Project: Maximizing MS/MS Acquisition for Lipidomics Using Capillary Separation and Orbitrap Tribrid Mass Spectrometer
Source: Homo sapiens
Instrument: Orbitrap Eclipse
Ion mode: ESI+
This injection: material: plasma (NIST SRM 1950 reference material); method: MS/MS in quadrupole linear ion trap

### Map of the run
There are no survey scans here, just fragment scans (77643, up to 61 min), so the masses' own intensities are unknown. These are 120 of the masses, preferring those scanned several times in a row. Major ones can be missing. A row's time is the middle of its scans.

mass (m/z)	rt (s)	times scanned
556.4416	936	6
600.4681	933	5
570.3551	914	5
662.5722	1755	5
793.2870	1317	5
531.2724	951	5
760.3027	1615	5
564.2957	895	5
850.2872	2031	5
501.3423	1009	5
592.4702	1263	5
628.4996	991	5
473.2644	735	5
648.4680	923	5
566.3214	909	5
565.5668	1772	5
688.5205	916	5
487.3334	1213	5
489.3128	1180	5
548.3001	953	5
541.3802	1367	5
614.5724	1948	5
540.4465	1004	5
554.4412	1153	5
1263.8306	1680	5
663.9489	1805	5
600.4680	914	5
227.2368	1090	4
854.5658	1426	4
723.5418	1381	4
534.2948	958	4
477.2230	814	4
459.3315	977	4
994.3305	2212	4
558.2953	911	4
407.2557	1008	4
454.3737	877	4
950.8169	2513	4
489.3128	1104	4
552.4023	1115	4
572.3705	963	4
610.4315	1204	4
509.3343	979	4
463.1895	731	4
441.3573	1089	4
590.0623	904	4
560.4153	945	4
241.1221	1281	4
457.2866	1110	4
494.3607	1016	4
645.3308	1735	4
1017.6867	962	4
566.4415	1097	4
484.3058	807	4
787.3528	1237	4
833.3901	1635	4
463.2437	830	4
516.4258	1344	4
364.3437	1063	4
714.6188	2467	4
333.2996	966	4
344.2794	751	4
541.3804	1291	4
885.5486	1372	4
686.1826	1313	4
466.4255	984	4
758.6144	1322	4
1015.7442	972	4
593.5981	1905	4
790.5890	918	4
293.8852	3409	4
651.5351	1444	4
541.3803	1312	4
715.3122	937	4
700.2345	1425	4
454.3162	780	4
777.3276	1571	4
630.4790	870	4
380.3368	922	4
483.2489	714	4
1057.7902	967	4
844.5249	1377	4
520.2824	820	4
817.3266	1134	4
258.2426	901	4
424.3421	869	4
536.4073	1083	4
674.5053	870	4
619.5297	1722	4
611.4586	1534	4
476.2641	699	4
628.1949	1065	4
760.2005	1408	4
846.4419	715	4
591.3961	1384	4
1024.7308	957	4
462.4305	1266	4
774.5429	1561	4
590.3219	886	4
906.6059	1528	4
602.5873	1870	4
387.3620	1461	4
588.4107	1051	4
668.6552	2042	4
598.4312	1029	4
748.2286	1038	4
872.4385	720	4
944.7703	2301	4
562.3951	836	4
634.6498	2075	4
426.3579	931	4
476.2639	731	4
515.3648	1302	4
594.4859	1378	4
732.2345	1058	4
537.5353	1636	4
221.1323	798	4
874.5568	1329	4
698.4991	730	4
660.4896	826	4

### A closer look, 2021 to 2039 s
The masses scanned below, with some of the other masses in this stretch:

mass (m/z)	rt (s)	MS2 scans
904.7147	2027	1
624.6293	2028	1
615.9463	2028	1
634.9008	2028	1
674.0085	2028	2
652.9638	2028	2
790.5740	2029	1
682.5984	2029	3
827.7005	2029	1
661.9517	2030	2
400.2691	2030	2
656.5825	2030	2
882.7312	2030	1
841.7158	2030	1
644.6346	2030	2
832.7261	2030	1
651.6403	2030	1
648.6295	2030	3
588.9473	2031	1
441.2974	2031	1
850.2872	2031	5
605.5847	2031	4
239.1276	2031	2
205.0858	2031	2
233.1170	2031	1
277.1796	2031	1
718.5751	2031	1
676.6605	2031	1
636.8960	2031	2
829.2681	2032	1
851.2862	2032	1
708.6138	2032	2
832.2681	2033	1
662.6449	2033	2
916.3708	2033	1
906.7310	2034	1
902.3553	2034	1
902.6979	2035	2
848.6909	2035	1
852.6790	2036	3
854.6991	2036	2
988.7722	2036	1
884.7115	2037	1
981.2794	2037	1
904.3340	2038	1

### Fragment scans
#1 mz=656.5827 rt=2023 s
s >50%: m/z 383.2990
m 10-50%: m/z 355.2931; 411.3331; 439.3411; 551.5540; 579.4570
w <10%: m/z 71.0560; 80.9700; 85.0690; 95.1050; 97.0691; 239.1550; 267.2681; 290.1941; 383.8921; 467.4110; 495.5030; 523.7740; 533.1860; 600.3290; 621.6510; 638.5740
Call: Ion formula probably C39H78NO6+. Much of the strong signal is not assigned to this ion.

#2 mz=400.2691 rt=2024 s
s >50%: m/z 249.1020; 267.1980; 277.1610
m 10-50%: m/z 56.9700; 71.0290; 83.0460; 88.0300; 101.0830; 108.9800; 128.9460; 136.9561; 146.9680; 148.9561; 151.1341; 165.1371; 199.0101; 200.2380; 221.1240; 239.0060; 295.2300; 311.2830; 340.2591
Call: Ion formula probably C21H38NO6+. Much of the strong signal is not assigned to this ion.

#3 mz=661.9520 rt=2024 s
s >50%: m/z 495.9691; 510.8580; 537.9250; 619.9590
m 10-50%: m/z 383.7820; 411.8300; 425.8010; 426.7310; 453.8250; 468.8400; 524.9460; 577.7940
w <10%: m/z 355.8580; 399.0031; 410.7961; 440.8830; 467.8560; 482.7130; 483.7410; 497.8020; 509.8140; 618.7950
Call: Likely inorganic or metal-containing ion.

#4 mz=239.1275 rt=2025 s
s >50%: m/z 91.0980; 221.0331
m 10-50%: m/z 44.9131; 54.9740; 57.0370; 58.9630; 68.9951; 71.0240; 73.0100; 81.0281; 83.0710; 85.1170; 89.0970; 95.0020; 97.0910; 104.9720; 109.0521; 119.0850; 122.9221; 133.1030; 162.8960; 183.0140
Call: Formula: undetermined. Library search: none.

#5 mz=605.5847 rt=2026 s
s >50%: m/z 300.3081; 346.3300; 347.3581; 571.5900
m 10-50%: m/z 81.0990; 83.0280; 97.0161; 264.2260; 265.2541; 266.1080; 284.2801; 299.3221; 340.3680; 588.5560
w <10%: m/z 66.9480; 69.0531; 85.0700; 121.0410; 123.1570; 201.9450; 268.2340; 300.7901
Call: Ion formula probably C40H77O3+. Another ion of the same compound would help confirm this. Much of the strong signal is not assigned to this ion.

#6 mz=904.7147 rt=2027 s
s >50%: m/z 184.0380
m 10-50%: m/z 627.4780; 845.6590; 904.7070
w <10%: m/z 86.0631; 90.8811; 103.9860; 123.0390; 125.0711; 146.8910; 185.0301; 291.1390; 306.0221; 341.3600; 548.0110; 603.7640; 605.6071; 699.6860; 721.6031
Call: [M+Na]+ of PC O-44:3, C52H100NO7P. Another ion of the same compound would help confirm this.

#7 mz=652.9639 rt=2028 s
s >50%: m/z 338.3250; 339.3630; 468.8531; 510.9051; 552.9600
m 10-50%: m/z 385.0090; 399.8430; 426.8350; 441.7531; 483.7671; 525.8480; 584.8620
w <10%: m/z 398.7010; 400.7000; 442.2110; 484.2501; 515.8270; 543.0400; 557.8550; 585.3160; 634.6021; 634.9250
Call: Likely inorganic or metal-containing ion.

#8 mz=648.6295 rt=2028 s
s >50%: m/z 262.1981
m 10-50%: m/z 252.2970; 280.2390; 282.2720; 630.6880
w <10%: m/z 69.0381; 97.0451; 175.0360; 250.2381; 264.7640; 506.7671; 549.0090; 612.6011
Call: Ion formula probably C42H82NO3+. This scan alone may not settle the call. Much of the strong signal is not assigned to this ion.

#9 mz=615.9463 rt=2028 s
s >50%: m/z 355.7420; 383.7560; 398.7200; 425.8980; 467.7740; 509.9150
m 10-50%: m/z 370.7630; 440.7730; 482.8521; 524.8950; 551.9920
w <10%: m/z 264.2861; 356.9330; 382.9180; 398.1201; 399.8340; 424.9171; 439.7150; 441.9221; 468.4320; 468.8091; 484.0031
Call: Likely inorganic or metal-containing ion.

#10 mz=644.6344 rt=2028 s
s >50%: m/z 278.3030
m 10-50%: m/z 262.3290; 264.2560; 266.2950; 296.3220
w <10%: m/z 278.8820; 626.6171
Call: Ion formula C43H82NO2+; adduct and structure open. This scan alone may not settle the call. Much of the strong signal is not assigned to this ion.

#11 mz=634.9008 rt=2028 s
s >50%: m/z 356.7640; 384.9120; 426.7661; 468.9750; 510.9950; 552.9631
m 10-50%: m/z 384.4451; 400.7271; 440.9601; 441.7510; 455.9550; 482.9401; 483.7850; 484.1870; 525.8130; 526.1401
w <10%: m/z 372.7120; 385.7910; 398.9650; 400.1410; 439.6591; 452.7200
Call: Likely inorganic or metal-containing ion.

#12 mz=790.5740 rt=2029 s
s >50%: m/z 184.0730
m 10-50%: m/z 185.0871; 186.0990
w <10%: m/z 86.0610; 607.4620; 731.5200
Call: Lipid: PC O-38:7 (C46H80NO7P, [M+H]+).

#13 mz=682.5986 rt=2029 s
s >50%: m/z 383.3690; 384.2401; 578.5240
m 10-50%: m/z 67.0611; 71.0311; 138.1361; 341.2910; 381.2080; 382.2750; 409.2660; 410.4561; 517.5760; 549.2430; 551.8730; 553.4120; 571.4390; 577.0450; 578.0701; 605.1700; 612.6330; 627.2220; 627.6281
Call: Ion formula probably C41H80NO6+. Much of the strong signal is not assigned to this ion.

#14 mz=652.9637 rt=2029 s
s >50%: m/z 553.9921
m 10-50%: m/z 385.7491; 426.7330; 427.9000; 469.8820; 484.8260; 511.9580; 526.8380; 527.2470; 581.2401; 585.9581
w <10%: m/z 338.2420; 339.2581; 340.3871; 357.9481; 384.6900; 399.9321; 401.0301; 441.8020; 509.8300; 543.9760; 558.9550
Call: Likely inorganic or metal-containing ion.

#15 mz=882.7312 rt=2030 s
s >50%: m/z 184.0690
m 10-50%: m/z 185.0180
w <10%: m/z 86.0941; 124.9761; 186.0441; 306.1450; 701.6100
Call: Comes out with scan 6, and the two masses fit one molecule, C52H100NO7P, as [M+Na]+ there and [M+H]+ here. That would make the ion C52H101NO7P+.

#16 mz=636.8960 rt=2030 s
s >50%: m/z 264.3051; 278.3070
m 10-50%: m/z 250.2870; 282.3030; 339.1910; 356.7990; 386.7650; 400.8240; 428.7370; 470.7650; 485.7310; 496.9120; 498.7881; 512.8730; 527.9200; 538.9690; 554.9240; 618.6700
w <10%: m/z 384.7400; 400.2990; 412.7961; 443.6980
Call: Likely inorganic or metal-containing ion.

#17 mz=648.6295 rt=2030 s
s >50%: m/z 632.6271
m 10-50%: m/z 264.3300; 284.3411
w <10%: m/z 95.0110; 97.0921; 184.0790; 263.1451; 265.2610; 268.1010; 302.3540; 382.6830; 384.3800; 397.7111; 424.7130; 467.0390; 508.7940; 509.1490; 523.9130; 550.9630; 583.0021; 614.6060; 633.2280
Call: Ion formula C42H82NO3+; adduct and structure open. This scan alone may not settle the call. Much of the strong signal is not assigned to this ion.

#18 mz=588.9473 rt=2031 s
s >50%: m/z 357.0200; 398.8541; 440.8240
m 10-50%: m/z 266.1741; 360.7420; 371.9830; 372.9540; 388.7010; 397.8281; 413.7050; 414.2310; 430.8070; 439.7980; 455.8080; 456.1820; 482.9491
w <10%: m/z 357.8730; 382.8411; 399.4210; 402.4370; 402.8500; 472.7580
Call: Likely inorganic or metal-containing ion.

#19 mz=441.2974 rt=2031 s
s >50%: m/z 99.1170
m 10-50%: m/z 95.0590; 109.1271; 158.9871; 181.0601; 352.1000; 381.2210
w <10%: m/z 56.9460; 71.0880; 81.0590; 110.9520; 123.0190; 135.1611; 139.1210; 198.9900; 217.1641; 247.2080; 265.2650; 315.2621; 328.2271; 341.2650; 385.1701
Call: Formula: undetermined. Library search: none.

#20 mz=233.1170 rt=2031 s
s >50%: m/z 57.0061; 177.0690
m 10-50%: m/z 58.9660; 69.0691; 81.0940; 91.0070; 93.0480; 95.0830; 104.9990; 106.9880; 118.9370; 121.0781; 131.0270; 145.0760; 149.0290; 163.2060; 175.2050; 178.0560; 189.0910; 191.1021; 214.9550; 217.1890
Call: Assigned product ions: 189.0910 C12H13O2+, 69.0691 C5H9+. Ion formula probably C14H17O3+. Much of the strong signal is not assigned to this ion.

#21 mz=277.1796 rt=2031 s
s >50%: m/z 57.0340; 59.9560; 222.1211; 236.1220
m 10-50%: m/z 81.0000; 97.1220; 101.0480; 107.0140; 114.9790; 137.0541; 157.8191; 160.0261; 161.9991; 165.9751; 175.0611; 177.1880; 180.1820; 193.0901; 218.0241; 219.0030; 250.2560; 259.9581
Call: Ion formula C17H25O3+; adduct and structure open. Another ion of the same compound would help confirm this. Much of the strong signal is not assigned to this ion.

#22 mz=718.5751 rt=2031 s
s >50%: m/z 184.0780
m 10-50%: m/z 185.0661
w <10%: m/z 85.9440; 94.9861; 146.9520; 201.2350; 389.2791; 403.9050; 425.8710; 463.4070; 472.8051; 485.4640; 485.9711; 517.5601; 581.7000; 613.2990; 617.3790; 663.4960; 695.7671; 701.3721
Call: Ion formula probably C40H81NO7P+. Much of the strong signal is not assigned to this ion.

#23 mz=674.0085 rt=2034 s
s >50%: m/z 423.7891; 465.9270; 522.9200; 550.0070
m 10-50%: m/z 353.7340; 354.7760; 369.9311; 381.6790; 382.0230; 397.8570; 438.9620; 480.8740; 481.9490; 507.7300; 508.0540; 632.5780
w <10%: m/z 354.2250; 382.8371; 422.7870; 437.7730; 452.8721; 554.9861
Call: Likely inorganic or metal-containing ion.

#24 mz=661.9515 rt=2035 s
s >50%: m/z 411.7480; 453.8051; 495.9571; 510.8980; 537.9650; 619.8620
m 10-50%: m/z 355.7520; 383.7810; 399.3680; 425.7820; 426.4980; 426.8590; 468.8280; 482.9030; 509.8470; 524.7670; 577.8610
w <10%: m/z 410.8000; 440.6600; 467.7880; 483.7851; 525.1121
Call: Likely inorganic or metal-containing ion.

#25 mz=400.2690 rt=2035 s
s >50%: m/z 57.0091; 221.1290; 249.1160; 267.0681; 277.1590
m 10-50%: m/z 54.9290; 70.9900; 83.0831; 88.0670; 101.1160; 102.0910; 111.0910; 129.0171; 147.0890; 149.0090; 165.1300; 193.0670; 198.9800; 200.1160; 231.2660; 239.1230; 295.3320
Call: Fragments: 129.0171 C5H5O4+, 102.0910 C5H12NO+. Ion formula probably C21H38NO6+. Much of the strong signal is not assigned to this ion.

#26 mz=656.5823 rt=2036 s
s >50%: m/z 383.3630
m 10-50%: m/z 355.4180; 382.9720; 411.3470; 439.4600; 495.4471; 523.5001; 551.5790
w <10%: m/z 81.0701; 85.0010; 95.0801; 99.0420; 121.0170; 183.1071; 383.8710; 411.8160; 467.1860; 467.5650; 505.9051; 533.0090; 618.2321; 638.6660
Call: Fragment formulas: 411.3470 C25H47O4+, 81.0701 C6H9+. Ion formula probably C39H78NO6+.

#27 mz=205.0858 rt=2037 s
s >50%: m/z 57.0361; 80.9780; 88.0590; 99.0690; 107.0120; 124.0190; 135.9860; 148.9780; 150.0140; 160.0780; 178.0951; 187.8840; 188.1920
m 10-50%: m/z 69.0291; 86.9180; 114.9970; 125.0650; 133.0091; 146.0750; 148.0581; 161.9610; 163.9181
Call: Ion formula probably C12H13O3+. Much of the strong signal is not assigned to this ion.

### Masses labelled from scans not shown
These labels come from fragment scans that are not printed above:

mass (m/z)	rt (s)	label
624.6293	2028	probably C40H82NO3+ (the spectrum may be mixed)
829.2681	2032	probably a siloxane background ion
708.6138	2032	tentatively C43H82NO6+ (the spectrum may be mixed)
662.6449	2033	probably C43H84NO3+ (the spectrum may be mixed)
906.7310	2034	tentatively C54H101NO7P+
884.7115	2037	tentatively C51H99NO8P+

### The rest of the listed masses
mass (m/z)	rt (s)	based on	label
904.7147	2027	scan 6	likely PC O-44:3, C52H100NO7P [M+Na]+
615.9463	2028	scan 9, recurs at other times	probably an inorganic or metal-containing ion (perhaps background, or a peak's tail)
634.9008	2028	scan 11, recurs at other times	probably an inorganic or metal-containing ion (perhaps background, or a peak's tail)
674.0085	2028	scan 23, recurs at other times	probably an inorganic or metal-containing ion (perhaps background, or a peak's tail)
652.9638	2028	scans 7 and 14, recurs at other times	probably an inorganic or metal-containing ion (perhaps background, or a peak's tail)
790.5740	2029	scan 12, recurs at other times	PC O-38:7, C46H80NO7P [M+H]+ (perhaps background, or a peak's tail)
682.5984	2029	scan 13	tentatively C41H80NO6+ (the spectrum may be mixed)
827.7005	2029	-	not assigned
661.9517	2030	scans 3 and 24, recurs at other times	probably an inorganic or metal-containing ion (perhaps background, or a peak's tail)
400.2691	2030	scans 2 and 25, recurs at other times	tentatively C21H38NO6+ (the spectrum may be mixed) (perhaps background, or a peak's tail)
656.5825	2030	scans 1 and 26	tentatively C39H78NO6+ (the spectrum may be mixed)
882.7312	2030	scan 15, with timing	probably [M+H]+ of the molecule that gives 904.7147 (likely PC O-44:3)
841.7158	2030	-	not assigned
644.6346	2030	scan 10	probably C43H82NO2+ (the spectrum may be mixed)
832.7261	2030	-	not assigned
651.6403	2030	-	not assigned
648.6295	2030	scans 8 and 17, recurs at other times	tentatively C42H82NO3+ (the spectrum may be mixed) (perhaps background, or a peak's tail)
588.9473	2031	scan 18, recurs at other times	probably an inorganic or metal-containing ion (perhaps background, or a peak's tail)
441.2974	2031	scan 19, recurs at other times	not assigned (perhaps background, or a peak's tail)
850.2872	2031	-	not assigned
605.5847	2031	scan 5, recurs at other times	tentatively C40H77O3+ (the spectrum may be mixed) (perhaps background, or a peak's tail)
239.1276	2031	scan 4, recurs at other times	not assigned (perhaps background, or a peak's tail)
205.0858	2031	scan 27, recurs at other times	tentatively C12H13O3+ (the spectrum may be mixed) (perhaps background, or a peak's tail)
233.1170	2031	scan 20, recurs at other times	tentatively C14H17O3+ (the spectrum may be mixed) (perhaps background, or a peak's tail)
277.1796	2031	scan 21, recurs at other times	probably C17H25O3+ (the spectrum may be mixed) (perhaps background, or a peak's tail)
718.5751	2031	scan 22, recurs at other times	tentatively C40H81NO7P+ (the spectrum may be mixed) (perhaps background, or a peak's tail)
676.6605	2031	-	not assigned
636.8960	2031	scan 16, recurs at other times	probably an inorganic or metal-containing ion (perhaps background, or a peak's tail)
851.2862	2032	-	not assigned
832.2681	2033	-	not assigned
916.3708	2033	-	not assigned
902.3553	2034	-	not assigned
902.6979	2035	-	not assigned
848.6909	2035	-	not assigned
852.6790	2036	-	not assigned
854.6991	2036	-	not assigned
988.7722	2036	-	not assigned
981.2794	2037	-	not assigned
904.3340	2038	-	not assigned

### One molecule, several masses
- At 2027 s, 2 masses probably come from one molecule, likely PC O-44:3 (C52H100NO7P): 904.7147 [M+Na]+ and 882.7312 [M+H]+.